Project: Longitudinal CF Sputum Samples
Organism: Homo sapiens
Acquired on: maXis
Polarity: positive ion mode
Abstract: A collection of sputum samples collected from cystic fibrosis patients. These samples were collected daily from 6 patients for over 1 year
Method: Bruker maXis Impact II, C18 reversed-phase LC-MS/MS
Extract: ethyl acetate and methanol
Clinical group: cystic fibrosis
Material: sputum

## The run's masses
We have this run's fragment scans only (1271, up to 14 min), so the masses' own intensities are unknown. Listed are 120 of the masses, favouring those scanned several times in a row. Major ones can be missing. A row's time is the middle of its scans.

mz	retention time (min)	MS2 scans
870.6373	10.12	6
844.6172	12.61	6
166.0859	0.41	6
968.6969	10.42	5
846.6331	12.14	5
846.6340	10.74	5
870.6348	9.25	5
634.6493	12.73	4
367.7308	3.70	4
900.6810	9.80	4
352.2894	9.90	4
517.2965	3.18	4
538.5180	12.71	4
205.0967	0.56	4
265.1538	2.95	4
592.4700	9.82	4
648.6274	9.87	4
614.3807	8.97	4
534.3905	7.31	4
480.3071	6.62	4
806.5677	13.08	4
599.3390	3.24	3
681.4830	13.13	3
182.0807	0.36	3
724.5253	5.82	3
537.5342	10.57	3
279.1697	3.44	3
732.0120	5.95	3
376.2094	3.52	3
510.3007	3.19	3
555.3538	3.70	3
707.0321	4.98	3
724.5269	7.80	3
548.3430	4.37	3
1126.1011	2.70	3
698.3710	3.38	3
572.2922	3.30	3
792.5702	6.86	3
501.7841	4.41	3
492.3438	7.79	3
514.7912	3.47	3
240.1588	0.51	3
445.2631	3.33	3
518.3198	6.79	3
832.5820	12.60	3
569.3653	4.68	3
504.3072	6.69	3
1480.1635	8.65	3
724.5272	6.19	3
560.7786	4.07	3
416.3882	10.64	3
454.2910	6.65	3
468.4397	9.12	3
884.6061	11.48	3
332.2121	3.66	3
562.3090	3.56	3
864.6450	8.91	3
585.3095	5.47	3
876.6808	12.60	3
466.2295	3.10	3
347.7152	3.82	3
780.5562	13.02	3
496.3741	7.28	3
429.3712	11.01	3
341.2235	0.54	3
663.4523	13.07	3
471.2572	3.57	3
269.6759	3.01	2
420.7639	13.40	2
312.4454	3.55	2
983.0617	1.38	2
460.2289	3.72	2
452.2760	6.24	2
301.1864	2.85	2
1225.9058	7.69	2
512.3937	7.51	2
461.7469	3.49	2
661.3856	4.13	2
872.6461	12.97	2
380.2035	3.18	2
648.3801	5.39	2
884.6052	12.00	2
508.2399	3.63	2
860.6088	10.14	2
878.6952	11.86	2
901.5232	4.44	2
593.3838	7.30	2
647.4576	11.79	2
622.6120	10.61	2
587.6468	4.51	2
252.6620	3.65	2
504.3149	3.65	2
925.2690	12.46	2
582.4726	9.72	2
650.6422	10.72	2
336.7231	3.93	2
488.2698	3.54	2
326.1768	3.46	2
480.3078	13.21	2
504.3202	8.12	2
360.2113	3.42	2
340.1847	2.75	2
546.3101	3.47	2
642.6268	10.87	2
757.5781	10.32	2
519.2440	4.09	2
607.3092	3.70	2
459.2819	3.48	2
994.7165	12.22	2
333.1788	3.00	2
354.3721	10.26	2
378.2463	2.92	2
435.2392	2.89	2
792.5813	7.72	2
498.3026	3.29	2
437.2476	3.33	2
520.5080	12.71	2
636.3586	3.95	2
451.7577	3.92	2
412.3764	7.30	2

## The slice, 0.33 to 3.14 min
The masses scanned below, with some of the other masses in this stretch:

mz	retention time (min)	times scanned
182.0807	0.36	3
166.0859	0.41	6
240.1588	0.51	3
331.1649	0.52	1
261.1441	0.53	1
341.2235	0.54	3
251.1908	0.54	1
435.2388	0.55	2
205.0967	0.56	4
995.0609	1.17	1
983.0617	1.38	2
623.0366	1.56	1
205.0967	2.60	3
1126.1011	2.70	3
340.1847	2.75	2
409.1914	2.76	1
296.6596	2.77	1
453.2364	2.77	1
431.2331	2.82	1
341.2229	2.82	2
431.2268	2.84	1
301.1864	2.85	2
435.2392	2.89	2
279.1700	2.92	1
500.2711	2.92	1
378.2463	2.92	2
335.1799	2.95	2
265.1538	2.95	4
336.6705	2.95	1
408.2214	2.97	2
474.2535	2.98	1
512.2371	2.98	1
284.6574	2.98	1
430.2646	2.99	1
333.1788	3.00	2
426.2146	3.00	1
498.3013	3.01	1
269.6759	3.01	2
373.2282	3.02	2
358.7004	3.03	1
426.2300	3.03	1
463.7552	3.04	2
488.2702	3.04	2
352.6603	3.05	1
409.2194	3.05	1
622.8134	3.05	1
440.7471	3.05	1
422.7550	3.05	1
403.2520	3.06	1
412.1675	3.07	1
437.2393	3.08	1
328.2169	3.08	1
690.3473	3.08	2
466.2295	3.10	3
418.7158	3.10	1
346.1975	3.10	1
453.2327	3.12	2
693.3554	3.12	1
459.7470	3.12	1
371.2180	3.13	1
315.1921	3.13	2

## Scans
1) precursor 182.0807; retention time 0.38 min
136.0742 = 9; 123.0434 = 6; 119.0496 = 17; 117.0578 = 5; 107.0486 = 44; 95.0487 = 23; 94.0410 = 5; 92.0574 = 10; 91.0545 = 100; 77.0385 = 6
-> Tyrosine, C9H11NO3, [M+H]+, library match (level 2). SMILES NC(Cc1ccc(O)cc1)C(=O)O.
Peak formulas, by exact mass:
123.0434 = C7H7O2+ (C2H5NO lost)
119.0496 = C8H7O+ (CH5NO2 lost)
107.0486 = C7H7O+ hydroxybenzyl
95.0487 = C6H7O+ from *c1ccc(O)cc1
91.0545 = C7H7+ benzyl/tropylium
77.0385 = C6H5+ phenyl

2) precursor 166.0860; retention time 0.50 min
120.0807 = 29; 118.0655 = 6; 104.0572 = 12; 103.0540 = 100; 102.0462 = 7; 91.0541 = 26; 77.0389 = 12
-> Putatively Phenylalanine (C9H11NO2, [M+H]+): NC(Cc1ccccc1)C(=O)O.
Peak formulas, by exact mass:
120.0807 = C8H10N+ phenylalanine immonium
118.0655 = C8H8N+ (CH4O2 lost)
103.0540 = C8H7+ (CH5NO2 lost)
91.0541 = C7H7+ benzyl/tropylium
77.0389 = C6H5+ phenyl

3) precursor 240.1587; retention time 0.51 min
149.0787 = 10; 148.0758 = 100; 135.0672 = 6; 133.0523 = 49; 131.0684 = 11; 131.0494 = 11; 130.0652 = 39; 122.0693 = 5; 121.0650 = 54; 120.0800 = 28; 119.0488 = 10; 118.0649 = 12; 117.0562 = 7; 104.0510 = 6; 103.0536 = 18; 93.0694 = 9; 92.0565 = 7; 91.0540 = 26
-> [M+H]+ of Salbutamol (C13H21NO3); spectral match. CC(C)(C)NCC(O)c1ccc(O)c(CO)c1.
Peak formulas, by exact mass:
131.0494 = C9H7O+
130.0652 = C9H8N+
121.0650 = C8H9O+
120.0800 = C8H10N+
119.0488 = C8H7O+
118.0649 = C8H8N+
103.0536 = C8H7+
93.0694 = C7H9+
91.0540 = C7H7+ benzyl/tropylium

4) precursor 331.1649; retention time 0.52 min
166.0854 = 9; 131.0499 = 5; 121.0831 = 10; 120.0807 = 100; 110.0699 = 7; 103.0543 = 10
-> Composition C18H23N2O4+; not identified further. Class: Carboxylic acids and derivatives.
Peak formulas, by exact mass:
166.0854 = C9H12NO2+
131.0499 = C9H7O+
120.0807 = C8H10N+
103.0543 = C8H7+

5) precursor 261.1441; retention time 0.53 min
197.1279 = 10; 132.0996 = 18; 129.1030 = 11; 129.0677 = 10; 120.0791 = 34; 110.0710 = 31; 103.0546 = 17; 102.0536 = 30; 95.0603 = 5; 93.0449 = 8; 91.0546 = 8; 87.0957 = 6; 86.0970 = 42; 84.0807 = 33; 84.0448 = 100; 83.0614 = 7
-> C11H21N2O5+; most likely C11H20N2O5 as [M+H]+. No structure assigned.
Structure candidates for C11H20N2O5 [M+H]+, most likely first:
7% Glu-Leu, CC(C)CC(NC(=O)C(N)CCC(=O)O)C(=O)O
4% glutamylisoleucine, CCC(C)C(NC(=O)C(N)CCC(=O)O)C(=O)O
89% not listed
Peak formulas, by exact mass:
197.1279 = C10H17N2O2+ (CH2O2 + H2O lost)
129.1030 = C6H13N2O+
103.0546 = C8H7+
95.0603 = C5H7N2+
93.0449 = C5H5N2+
91.0546 = C7H7+
86.0970 = C5H12N+
84.0807 = C5H10N+
84.0448 = C4H6NO+

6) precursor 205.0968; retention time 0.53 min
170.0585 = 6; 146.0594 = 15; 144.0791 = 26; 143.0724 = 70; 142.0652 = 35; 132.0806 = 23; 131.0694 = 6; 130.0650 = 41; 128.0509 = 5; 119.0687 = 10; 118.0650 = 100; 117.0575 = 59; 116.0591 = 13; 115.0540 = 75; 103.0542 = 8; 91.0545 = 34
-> Tryptophan, C11H12N2O2, [M+H]+, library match (level 2). SMILES NC(Cc1c[nH]c2ccccc12)C(=O)O.
Peak formulas, by exact mass:
146.0594 = C9H8NO+ (C2H5NO lost)
143.0724 = C10H9N+•
142.0652 = C10H8N+ (CH5NO2 lost)
132.0806 = C9H10N+ from *Cc1c[nH]c2ccccc12
130.0650 = C9H8N+ indolylmethyl (quinolinium)
118.0650 = C8H8N+ from *c1c[nH]c2ccccc12
117.0575 = C8H7N+•
115.0540 = C9H7+ (C2H6N2O2 lost)
103.0542 = C8H7+
91.0545 = C7H7+

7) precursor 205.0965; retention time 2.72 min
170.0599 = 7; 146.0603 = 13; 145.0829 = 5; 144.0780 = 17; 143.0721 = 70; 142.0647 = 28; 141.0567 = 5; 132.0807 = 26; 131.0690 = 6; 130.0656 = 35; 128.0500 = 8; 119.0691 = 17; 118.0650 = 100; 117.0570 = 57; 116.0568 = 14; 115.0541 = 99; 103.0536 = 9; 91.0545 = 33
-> [M+H]+ of Tryptophan (C11H12N2O2); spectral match. NC(Cc1c[nH]c2ccccc12)C(=O)O.
Peak formulas, by exact mass:
170.0599 = C11H8NO+ (H2O + NH3 lost)
146.0603 = C9H8NO+ (C2H5NO lost)
143.0721 = C10H9N+•
142.0647 = C10H8N+ (CH5NO2 lost)
132.0807 = C9H10N+ from *Cc1c[nH]c2ccccc12
130.0656 = C9H8N+ indolylmethyl (quinolinium)
128.0500 = C9H6N+ (C2H7NO2 lost)
118.0650 = C8H8N+ from *c1c[nH]c2ccccc12
117.0570 = C8H7N+•
115.0541 = C9H7+ (C2H6N2O2 lost)
103.0536 = C8H7+
91.0545 = C7H7+

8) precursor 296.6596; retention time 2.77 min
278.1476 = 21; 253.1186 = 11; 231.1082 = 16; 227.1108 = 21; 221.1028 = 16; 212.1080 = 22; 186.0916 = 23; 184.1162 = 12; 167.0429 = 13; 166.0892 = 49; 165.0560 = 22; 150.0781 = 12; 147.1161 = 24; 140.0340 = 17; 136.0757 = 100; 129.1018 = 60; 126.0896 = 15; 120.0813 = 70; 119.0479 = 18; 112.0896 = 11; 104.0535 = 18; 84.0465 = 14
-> No formula scored well. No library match.

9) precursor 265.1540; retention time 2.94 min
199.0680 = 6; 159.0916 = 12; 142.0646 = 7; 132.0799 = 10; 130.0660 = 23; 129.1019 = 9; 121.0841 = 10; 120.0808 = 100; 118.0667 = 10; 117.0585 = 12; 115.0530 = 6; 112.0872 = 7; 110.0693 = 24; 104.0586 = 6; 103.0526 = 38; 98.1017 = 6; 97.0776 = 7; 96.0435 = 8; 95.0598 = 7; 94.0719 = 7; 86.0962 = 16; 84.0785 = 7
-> C14H21N2O3+; most likely C14H20N2O3 as [M+H]+. No structure assigned. Class: Carboxylic acids and derivatives.
Peak formulas, by exact mass:
159.0916 = C10H11N2+
142.0646 = C10H8N+
132.0799 = C9H10N+
129.1019 = C6H13N2O+
120.0808 = C8H10N+
96.0435 = C5H6NO+
95.0598 = C5H7N2+
86.0962 = C5H12N+

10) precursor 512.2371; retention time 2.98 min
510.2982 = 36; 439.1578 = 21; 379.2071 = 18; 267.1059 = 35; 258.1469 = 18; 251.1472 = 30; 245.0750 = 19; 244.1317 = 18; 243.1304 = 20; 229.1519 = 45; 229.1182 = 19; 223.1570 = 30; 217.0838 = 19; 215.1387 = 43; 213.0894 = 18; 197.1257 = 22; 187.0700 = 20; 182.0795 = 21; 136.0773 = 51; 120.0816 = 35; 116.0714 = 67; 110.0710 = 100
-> Fragments with one fitting formula: 110.0710 C5H8N3+. Commonly read as 110.0710 (histidine immonium), though other structures fit. No formula scored well. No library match.

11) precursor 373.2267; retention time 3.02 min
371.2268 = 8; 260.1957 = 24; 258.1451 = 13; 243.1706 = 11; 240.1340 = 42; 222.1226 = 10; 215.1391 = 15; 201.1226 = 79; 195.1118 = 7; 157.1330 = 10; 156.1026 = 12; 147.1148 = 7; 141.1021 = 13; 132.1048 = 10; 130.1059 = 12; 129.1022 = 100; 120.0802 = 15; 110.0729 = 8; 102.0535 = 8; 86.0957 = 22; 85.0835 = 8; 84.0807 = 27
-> Fragments with one fitting formula: 157.1330 C8H17N2O+, 141.1021 C7H13N2O+, 129.1022 C6H13N2O+, 120.0802 C8H10N+, 86.0957 C5H12N+, 84.0807 C5H10N+. Commonly read as 86.0957 (leucine or isoleucine immonium), 84.0807 (lysine or pipecolate immonium), though other structures fit. No formula scored well. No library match.

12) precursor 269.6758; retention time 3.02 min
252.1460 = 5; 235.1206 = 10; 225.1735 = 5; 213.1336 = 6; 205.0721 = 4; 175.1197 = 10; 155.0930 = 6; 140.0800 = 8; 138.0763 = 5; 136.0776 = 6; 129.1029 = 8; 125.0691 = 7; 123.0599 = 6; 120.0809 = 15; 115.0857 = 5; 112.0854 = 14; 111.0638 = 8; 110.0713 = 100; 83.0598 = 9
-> No formula scored well. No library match.

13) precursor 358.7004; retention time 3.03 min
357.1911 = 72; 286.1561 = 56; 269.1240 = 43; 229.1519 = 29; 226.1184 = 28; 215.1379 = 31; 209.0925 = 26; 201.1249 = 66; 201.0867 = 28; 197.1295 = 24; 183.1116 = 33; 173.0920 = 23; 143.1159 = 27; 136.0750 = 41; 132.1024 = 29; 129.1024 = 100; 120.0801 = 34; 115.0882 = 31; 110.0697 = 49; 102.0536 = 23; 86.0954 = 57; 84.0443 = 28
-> Fragments with one fitting formula: 129.1024 C6H13N2O+, 120.0801 C8H10N+, 84.0443 C4H6NO+. Commonly read as 120.0801 (phenylalanine immonium), 84.0443 (glutamate or glutamine fragment), though other structures fit. No formula scored well. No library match.

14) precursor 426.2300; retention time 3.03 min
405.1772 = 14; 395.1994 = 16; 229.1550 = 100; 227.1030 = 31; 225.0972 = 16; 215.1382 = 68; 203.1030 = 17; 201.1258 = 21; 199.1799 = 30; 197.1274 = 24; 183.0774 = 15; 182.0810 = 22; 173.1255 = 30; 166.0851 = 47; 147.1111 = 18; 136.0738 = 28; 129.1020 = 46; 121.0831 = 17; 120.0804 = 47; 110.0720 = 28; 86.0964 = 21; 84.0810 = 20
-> Fragments with one fitting formula: 129.1020 C6H13N2O+, 120.0804 C8H10N+, 86.0964 C5H12N+, 84.0810 C5H10N+. Commonly read as 120.0804 (phenylalanine immonium), 86.0964 (leucine or isoleucine immonium), 84.0810 (lysine or pipecolate immonium), though other structures fit. No formula scored well. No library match.

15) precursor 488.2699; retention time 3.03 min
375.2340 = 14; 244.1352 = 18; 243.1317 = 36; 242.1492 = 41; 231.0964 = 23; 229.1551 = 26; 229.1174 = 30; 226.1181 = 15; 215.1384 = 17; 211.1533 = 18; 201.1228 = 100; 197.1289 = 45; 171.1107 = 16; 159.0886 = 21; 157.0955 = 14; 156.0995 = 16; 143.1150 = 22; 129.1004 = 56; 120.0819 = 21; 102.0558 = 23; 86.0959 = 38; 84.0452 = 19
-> C21H38N5O8+; most likely C21H37N5O8 as [M+H]+. No structure assigned. This scan alone may not settle the call.
Peak formulas, by exact mass:
243.1317 = C9H17N5O3+•
242.1492 = C11H20N3O3+
231.0964 = C9H15N2O5+
229.1551 = C11H21N2O3+
229.1174 = C10H17N2O4+
226.1181 = C10H16N3O3+
215.1384 = C10H19N2O3+
201.1228 = C9H17N2O3+
197.1289 = C10H17N2O2+
102.0558 = C4H8NO2+
86.0959 = C5H12N+
84.0452 = C4H6NO+

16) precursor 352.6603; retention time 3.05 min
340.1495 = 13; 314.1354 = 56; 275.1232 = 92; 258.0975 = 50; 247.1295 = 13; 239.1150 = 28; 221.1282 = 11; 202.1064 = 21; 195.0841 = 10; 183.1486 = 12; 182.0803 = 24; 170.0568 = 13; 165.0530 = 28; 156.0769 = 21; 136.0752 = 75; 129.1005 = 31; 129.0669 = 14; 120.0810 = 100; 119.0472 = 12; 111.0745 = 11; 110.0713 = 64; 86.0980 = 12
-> Fragments with one fitting formula: 136.0752 C8H10NO+, 120.0810 C8H10N+, 110.0713 C5H8N3+. Commonly read as 136.0752 (tyrosine immonium), 120.0810 (phenylalanine immonium), 110.0713 (histidine immonium), though other structures fit. No formula scored well. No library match.

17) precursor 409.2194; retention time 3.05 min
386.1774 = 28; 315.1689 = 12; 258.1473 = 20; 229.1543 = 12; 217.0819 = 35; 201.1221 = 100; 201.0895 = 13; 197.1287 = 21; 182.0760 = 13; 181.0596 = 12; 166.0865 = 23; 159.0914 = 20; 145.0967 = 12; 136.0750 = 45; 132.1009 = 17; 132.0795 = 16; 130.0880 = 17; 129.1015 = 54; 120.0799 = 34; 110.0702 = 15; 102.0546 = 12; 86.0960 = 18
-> Fragments with one fitting formula: 166.0865 C9H12NO2+, 159.0914 C10H11N2+, 145.0967 C6H13N2O2+, 136.0750 C8H10NO+, 102.0546 C4H8NO2+, 86.0960 C5H12N+. Commonly read as 159.0914 (tryptophan immonium), 136.0750 (tyrosine immonium), 86.0960 (leucine or isoleucine immonium), though other structures fit. No formula scored well. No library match.

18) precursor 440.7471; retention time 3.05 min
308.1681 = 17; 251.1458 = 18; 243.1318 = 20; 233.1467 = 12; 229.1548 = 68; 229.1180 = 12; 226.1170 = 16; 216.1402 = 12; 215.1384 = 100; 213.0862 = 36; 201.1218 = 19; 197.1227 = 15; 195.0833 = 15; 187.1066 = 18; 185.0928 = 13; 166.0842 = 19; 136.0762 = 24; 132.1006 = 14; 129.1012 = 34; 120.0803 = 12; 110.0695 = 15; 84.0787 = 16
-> Fragments with one fitting formula: 120.0803 C8H10N+. No formula scored well. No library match.

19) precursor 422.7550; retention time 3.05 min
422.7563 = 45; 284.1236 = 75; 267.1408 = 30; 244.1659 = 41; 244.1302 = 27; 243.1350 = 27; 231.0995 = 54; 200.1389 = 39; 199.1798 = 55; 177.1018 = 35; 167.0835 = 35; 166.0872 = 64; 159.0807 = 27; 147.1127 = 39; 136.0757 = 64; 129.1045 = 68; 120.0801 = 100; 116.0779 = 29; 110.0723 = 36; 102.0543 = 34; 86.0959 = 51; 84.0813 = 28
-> Fragments with one fitting formula: 147.1127 C6H15N2O2+, 136.0757 C8H10NO+, 120.0801 C8H10N+, 102.0543 C4H8NO2+, 86.0959 C5H12N+. Commonly read as 136.0757 (tyrosine immonium), 120.0801 (phenylalanine immonium), 86.0959 (leucine or isoleucine immonium), though other structures fit. No formula scored well. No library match.

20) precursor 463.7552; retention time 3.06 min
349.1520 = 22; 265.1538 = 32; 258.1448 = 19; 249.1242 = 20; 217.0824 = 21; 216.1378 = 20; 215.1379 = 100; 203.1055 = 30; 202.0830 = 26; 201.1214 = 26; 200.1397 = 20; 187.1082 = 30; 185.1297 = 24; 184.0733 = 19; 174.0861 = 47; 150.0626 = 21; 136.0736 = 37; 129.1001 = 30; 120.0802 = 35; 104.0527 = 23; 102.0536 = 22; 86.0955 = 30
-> Fragments with one fitting formula: 120.0802 C8H10N+. Commonly read as 120.0802 (phenylalanine immonium), though other structures fit. No formula scored well. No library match.

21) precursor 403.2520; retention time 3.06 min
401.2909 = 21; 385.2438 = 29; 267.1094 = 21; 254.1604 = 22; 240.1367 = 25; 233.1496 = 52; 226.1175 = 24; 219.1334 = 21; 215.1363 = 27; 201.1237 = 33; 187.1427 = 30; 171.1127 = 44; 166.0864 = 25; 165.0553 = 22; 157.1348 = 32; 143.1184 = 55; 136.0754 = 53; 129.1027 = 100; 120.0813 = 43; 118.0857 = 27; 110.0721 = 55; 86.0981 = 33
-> Fragments with one fitting formula: 171.1127 C8H15N2O2+, 166.0864 C9H12NO2+, 136.0754 C8H10NO+, 118.0857 C5H12NO2+. Commonly read as 136.0754 (tyrosine immonium), though other structures fit. No formula scored well. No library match.

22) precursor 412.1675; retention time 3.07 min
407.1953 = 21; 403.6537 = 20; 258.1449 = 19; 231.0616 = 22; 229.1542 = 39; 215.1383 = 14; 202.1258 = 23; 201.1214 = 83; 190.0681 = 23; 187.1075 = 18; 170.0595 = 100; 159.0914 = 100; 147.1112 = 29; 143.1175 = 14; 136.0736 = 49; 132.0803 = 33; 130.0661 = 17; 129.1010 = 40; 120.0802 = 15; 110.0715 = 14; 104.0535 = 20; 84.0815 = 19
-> Fragments with one fitting formula: 159.0914 C10H11N2+, 143.1175 C7H15N2O+, 132.0803 C9H10N+, 120.0802 C8H10N+, 110.0715 C5H8N3+. Commonly read as 159.0914 (tryptophan immonium), 120.0802 (phenylalanine immonium), though other structures fit. No formula scored well. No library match.

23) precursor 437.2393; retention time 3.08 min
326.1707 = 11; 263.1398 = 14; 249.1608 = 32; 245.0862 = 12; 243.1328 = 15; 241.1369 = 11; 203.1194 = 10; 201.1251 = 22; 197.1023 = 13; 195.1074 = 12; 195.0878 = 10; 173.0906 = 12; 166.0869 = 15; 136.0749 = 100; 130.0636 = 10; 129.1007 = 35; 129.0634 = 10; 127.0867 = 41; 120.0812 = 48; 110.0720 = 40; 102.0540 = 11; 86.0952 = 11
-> Fragments with one fitting formula: 127.0867 C6H11N2O+. No formula scored well. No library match.

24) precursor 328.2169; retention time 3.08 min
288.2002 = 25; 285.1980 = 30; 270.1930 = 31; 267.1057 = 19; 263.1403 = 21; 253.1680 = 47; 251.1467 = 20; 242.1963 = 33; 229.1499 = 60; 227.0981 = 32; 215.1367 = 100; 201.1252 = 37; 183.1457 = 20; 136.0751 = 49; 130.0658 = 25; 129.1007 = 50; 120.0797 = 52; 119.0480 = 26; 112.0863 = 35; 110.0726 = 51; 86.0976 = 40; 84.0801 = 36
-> Fragments with one fitting formula: 112.0863 C5H10N3+, 84.0801 C5H10N+. Commonly read as 84.0801 (lysine or pipecolate immonium), though other structures fit. No formula scored well. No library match.

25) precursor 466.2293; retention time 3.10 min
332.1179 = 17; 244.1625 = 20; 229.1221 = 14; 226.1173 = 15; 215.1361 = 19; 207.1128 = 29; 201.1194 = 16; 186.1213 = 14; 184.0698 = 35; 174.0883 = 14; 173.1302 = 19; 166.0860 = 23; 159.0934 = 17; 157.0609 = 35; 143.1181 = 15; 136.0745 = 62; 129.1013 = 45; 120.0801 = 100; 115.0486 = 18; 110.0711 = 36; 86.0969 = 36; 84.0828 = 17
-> Fragments with one fitting formula: 157.0609 C6H9N2O3+, 143.1181 C7H15N2O+, 120.0801 C8H10N+, 110.0711 C5H8N3+. Commonly read as 120.0801 (phenylalanine immonium), 110.0711 (histidine immonium), though other structures fit. No formula scored well. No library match.

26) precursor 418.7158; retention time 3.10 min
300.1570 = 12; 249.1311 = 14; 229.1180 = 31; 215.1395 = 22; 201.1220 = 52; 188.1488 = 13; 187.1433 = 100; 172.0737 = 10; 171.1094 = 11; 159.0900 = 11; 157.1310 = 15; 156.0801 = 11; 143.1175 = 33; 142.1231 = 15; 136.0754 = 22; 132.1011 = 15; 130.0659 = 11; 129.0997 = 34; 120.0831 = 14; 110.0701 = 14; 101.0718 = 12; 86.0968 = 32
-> Fragments with one fitting formula: 156.0801 C11H10N+, 143.1175 C7H15N2O+, 136.0754 C8H10NO+, 86.0968 C5H12N+. Commonly read as 136.0754 (tyrosine immonium), 86.0968 (leucine or isoleucine immonium), though other structures fit. No formula scored well. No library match.

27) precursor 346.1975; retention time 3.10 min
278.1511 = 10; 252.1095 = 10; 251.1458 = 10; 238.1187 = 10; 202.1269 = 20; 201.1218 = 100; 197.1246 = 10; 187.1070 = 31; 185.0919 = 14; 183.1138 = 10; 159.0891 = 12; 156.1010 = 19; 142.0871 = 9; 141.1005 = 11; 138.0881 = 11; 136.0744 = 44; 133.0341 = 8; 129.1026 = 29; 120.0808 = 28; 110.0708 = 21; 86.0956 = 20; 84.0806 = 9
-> Composition C15H28N3O6+; not identified further. This scan alone may not settle the call.

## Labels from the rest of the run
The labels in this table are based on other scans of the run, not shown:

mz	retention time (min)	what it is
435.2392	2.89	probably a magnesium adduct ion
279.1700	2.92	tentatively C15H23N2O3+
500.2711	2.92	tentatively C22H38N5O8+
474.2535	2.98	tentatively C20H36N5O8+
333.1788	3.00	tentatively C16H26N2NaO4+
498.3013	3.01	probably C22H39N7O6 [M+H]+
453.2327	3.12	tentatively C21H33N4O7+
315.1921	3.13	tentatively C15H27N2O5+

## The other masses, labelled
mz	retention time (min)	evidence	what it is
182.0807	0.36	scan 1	putatively Tyrosine, C9H11NO3 [M+H]+
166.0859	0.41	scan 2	putatively Phenylalanine, C9H11NO2 [M+H]+
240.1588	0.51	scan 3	putatively Salbutamol, C13H21NO3 [M+H]+
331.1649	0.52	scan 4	C18H23N2O4+
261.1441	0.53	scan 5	probably C11H20N2O5 [M+H]+
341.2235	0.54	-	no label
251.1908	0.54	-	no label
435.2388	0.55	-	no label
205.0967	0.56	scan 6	putatively Tryptophan, C11H12N2O2 [M+H]+
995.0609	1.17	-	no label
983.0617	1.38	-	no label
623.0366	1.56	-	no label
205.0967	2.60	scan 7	putatively Tryptophan, C11H12N2O2 [M+H]+
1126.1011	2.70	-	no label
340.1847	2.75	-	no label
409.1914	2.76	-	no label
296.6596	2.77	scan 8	no label
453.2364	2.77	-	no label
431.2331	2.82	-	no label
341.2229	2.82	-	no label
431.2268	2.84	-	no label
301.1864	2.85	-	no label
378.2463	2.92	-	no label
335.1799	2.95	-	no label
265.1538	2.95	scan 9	probably C14H20N2O3 [M+H]+
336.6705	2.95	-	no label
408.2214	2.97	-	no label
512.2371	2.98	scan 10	no label
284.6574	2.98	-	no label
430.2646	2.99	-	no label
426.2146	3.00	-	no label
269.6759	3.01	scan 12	no label
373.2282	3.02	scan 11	no label
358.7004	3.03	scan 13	no label
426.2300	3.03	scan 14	no label
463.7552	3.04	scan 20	no label
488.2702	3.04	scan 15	probably C21H37N5O8 [M+H]+
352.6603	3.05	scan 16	no label
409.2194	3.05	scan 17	no label
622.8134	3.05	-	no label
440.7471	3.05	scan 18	no label
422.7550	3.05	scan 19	no label
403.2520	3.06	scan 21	no label
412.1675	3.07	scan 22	no label
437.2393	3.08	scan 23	no label
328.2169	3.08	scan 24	no label
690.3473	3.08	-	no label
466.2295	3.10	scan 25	no label
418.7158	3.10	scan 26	no label
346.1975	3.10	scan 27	probably C15H28N3O6+
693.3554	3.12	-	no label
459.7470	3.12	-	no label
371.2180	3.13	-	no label